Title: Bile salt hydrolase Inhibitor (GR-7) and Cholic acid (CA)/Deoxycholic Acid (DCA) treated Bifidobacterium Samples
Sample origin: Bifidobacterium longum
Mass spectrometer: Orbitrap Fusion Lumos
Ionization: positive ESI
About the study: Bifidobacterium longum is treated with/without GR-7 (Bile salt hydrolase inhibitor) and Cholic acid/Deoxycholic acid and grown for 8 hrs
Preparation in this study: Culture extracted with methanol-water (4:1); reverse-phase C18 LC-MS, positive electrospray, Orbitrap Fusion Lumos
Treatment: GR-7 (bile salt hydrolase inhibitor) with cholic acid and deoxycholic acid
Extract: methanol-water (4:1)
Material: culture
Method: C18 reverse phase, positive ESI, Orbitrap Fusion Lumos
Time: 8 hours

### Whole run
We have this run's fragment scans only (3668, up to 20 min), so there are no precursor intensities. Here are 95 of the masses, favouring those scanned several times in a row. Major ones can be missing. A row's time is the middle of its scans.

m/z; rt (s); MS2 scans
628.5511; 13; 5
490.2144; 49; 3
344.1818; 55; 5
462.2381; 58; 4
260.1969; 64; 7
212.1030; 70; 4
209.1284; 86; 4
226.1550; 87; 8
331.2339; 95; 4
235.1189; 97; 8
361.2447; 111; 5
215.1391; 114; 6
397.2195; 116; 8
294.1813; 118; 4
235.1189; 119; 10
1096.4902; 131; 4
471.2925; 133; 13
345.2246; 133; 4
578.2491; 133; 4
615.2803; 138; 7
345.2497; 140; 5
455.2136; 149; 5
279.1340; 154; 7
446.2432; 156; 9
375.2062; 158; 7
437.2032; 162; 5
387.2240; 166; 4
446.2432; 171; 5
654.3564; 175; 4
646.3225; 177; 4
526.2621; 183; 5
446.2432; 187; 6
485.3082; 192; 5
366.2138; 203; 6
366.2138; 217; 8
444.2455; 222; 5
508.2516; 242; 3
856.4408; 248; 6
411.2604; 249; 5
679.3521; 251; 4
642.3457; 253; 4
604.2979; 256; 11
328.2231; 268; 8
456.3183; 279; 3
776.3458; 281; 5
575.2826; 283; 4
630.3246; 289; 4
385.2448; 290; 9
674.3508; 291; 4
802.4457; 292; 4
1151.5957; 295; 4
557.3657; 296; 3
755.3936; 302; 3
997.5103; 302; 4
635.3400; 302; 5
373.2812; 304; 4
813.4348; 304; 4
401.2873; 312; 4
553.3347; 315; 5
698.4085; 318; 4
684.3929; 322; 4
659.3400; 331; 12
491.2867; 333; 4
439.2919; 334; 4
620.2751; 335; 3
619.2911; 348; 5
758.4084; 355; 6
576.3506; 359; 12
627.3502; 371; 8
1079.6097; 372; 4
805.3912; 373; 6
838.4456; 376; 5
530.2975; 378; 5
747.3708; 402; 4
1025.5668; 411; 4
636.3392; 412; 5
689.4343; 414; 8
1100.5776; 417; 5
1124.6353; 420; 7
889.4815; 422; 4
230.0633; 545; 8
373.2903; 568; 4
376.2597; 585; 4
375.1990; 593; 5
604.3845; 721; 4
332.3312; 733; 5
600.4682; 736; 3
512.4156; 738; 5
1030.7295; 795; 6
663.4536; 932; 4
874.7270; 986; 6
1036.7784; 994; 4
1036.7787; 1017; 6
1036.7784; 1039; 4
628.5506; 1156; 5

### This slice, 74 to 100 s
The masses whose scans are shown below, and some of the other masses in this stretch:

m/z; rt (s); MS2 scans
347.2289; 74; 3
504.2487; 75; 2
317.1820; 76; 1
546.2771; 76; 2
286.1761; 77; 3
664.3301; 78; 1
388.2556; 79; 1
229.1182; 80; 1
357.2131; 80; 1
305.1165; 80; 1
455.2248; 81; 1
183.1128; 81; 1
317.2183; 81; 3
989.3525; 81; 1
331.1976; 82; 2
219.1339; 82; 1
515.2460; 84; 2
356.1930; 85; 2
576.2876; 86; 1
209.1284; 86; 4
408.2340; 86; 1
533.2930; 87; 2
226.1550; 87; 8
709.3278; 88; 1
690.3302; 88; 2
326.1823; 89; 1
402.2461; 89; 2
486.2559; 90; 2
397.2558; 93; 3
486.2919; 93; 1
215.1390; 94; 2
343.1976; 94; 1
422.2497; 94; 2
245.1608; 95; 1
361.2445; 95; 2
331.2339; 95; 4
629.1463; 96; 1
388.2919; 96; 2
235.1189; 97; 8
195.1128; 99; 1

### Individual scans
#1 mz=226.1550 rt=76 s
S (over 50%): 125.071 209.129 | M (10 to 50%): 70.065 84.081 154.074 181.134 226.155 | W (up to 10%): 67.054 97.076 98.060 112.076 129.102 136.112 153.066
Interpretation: C11H20N3O2+; most likely C11H19N3O2 as [M+H]+. No structure assigned. Estimated probability 0.83. Likely class: Carboxylic acids and derivatives.

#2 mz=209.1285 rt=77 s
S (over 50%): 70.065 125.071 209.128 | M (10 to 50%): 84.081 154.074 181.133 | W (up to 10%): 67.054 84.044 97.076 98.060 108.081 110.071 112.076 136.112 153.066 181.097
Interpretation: Elutes with scan 1, and the two masses fit one molecule, C11H19N3O2, as [M+H]+ there and [M+H-NH3]+ here. So this ion is probably C11H17N2O2+.

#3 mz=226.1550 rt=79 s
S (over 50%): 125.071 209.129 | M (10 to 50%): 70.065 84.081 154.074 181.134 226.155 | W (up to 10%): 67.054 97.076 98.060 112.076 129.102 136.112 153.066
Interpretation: C11H20N3O2+; most likely C11H19N3O2 as [M+H]+. No structure assigned. Estimated probability 0.83. Likely class: Carboxylic acids and derivatives.

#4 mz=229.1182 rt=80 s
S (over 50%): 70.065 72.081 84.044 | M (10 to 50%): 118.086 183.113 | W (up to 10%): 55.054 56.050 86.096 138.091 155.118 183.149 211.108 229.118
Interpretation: Assigned ions: 84.044 C4H6NO+, 72.081 C4H10N+, 70.065 C4H8N+. Composition C10H17N2O4+; not identified further. Estimated probability 1.00. Likely class: Carboxylic acids and derivatives.

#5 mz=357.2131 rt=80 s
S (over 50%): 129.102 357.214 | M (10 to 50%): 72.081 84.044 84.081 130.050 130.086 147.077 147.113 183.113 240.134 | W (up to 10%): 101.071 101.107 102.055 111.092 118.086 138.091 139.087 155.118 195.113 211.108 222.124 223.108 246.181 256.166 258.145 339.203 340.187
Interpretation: Composition C16H29N4O5+; not identified further. Estimated probability 1.00. Likely class: Polypeptides.

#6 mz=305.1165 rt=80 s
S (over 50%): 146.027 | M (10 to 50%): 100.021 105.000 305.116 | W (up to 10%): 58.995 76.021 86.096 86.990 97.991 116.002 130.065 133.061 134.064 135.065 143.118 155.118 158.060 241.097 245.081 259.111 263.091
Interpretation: Fragment formulas: 259.111 C11H19N2O3S+, 146.027 C5H8NO2S+, 105.000 C3H5O2S+, 100.021 C4H6NS+. C12H21N2O5S+; most likely C12H20N2O5S as [M+H]+. No structure assigned. Estimated probability 0.99. Likely class: Carboxylic acids and derivatives.

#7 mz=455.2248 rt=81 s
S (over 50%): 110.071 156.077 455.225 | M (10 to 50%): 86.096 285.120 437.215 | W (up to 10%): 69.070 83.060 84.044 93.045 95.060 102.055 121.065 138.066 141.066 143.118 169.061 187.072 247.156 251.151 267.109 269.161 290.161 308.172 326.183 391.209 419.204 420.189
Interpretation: Assigned product ions: 156.077 C6H10N3O2+, 110.071 C5H8N3+. C19H31N6O7+; most likely C19H30N6O7 as [M+H]+. No structure assigned. Estimated probability 0.98.
Chance of each structure for C19H30N6O7 [M+H]+:
  CCC(C)C(NC(=O)CNC(=O)C(N)CCC(=O)O)C(=O)NC(Cc1cnc[nH]1)C(=O)O (in silico) (12%)
  CC(C)CC(NC(=O)CNC(=O)C(N)CCC(=O)O)C(=O)NC(Cc1cnc[nH]1)C(=O)O (in silico) (4%)
  other (84%)

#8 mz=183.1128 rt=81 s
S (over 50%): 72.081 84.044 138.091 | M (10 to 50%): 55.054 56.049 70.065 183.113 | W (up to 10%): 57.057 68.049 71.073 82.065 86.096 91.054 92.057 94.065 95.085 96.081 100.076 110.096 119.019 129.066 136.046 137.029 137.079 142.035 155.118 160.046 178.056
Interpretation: Peaks explained: 138.091 C8H12NO+, 84.044 C4H6NO+, 72.081 C4H10N+, 70.065 C4H8N+, 56.049 C3H6N+, 55.054 C4H7+. Composition C9H15N2O2+; not identified further. May be an in-source fragment. Estimated probability 0.93.

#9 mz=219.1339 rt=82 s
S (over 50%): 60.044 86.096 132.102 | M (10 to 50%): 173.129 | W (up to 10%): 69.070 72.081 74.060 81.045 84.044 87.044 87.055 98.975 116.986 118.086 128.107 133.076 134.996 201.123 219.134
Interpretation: Assigned ions: 86.096 C5H12N+, 60.044 C2H6NO+. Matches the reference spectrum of Serylleucine. Formula C9H18N2O4, ion [M+H]+, structure OCC(N)C(=O)NC(CC(C)C)C(=O)O. Regioisomers cannot be ruled out by MS2. (Organic acids and derivatives > Carboxylic acids and derivatives)

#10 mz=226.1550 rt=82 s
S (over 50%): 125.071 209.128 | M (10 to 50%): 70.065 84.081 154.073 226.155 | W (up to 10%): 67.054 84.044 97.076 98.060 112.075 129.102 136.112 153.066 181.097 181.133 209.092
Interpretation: C11H20N3O2+; most likely C11H19N3O2 as [M+H]+. No structure assigned. Estimated probability 0.83. Likely class: Carboxylic acids and derivatives.

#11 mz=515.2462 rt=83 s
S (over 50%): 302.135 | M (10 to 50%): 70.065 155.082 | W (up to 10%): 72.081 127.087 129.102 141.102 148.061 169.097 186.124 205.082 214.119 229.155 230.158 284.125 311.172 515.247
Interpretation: C21H35N6O9+; most likely C21H34N6O9 as [M+H]+. No structure assigned. Estimated probability 0.98. Likely class: Carboxylic acids and derivatives.
Chance of each structure for C21H34N6O9 [M+H]+:
  CC(C)C(NC(=O)C(N)CC(N)=O)C(=O)N1CCCC1C(=O)NCC(=O)NC(CCC(=O)O)C(=O)O (in silico) (21%)
  other (79%)

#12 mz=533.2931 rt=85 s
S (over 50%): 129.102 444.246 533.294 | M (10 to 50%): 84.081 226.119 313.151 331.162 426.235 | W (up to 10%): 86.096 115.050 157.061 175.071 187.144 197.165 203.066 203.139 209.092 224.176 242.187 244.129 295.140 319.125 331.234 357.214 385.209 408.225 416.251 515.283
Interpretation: Fragments: 444.246 C19H34N5O7+, 129.102 C6H13N2O+, 84.081 C5H10N+. C22H41N6O9+; most likely C22H40N6O9 as [M+H]+. No structure assigned. Estimated probability 0.99. Likely class: Carboxylic acids and derivatives.

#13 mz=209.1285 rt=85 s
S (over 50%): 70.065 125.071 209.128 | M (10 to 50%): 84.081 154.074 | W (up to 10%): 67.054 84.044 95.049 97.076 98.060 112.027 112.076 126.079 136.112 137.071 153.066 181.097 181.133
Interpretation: Appears at about the same time as scan 1, and together they fit one molecule, C11H19N3O2, as [M+H]+ there and [M+H-NH3]+ here. That would make the ion C11H17N2O2+.

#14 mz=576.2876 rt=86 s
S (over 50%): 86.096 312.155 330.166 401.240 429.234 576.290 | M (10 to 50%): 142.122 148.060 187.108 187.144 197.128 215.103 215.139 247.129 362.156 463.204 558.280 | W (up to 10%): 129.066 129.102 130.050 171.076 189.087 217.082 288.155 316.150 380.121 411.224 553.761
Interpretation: C24H42N5O11+; most likely C24H41N5O11 as [M+H]+. No structure assigned. Estimated probability 0.99.

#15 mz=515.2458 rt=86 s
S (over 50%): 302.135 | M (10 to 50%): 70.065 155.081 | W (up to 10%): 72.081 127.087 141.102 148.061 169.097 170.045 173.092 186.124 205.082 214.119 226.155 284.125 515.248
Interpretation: Fragment formulas: 302.135 C12H20N3O6+, 186.124 C8H16N3O2+, 155.081 C7H11N2O2+, 70.065 C4H8N+. C21H35N6O9+; most likely C21H34N6O9 as [M+H]+. No structure assigned. Estimated probability 0.98.
Chance of each structure for C21H34N6O9 [M+H]+:
  CC(C)C(NC(=O)C(N)CC(N)=O)C(=O)N1CCCC1C(=O)NCC(=O)NC(CCC(=O)O)C(=O)O (in silico) (21%)
  other (79%)

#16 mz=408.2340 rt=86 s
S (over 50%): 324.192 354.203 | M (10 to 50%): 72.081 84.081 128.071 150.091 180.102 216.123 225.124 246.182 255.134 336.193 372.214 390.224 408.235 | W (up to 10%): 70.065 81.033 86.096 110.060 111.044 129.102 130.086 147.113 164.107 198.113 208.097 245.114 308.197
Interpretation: C17H34N3O8+; most likely C17H33N3O8 as [M+H]+. No structure assigned. Estimated probability 0.93. Likely class: Carboxylic acids and derivatives.

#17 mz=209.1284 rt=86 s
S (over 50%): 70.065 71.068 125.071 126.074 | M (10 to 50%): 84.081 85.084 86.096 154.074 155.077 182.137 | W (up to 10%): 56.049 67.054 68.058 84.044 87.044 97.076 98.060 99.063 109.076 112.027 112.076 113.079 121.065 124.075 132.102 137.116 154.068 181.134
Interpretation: Appears at about the same time as scan 1, and together they fit one molecule, C11H19N3O2, as [M+H]+ there and [M+H-NH3]+ here. The ion is then C11H17N2O2+.

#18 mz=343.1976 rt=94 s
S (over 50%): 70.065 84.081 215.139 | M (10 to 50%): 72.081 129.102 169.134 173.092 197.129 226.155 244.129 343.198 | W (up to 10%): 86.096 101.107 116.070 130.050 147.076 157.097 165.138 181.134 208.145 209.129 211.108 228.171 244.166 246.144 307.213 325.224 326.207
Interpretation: Fragments: 215.139 C10H19N2O3+, 84.081 C5H10N+, 70.065 C4H8N+. C15H27N4O5+; most likely C15H26N4O5 as [M+H]+. No structure assigned. Estimated probability 0.90. Likely class: Polypeptides.
Chance of each structure for C15H26N4O5 [M+H]+:
  CC(NC(=O)CNC(=O)C(NC(=O)C1CCCN1)C(C)C)C(=O)O (in silico) (19%)
  other (81%)

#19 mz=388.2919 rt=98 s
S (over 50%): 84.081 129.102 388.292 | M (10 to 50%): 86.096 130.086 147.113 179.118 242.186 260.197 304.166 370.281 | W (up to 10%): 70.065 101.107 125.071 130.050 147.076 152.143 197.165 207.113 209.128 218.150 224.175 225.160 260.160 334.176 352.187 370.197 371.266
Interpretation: Mass differences fit H2O to 370.281. Assigned product ions: 129.102 C6H13N2O+, 84.081 C5H10N+. C18H38N5O4+; most likely C18H37N5O4 as [M+H]+. No structure assigned. Estimated probability 0.94.
Chance of each structure for C18H37N5O4 [M+H]+:
  lysylleucyllysine, CC(C)CC(NC(=O)C(N)CCCCN)C(=O)NC(CCCCN)C(=O)O (13%)
  leucyllysyllysine, CC(C)CC(N)C(=O)NC(CCCCN)C(=O)NC(CCCCN)C(=O)O (4%)
  lysylisoleucyllysine, CCC(C)C(NC(=O)C(N)CCCCN)C(=O)NC(CCCCN)C(=O)O (4%)
  other (79%)

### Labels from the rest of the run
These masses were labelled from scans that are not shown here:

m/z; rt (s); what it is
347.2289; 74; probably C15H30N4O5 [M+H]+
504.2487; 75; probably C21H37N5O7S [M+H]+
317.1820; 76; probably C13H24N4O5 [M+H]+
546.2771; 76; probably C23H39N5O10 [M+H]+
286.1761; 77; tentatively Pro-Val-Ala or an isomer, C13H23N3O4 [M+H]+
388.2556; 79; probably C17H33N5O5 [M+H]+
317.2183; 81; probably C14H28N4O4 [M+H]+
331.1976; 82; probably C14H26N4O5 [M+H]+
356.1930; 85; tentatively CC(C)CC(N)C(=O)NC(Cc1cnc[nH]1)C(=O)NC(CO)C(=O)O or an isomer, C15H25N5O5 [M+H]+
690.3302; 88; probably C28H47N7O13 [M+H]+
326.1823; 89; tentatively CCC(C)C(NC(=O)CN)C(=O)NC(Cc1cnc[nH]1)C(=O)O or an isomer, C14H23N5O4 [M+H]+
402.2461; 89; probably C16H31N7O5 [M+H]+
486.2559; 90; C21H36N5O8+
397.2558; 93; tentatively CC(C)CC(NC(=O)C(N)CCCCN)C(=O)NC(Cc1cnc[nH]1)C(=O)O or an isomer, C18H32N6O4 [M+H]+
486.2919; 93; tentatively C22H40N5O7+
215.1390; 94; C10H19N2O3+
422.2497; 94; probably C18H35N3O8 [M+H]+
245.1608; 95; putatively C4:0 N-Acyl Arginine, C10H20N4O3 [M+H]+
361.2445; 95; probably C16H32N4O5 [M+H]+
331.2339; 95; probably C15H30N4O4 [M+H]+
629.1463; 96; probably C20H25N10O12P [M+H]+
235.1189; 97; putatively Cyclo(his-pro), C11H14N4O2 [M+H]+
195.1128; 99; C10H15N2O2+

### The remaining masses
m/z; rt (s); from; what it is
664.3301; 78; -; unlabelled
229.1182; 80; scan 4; C10H17N2O4+
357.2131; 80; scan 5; C16H29N4O5+
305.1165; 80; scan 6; probably C12H20N2O5S [M+H]+
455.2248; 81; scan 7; probably C19H30N6O7 [M+H]+
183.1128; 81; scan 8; C9H15N2O2+
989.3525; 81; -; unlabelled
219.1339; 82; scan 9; putatively Serylleucine or an isomer, C9H18N2O4 [M+H]+
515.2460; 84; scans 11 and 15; probably C21H34N6O9 [M+H]+
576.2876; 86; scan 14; probably C24H41N5O11 [M+H]+
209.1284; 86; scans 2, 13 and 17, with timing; probably [M+H-NH3]+ of the molecule that gives 226.1550 (C11H19N3O2)
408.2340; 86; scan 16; probably C17H33N3O8 [M+H]+
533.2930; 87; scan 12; probably C22H40N6O9 [M+H]+
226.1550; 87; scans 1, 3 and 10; probably C11H19N3O2 [M+H]+
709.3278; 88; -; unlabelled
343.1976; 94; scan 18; probably C15H26N4O5 [M+H]+
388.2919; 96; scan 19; probably C18H37N5O4 [M+H]+

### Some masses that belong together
- At 87 s, 2 masses probably come from one molecule, C11H19N3O2: 226.1550 [M+H]+ and 209.1284 [M+H-NH3]+.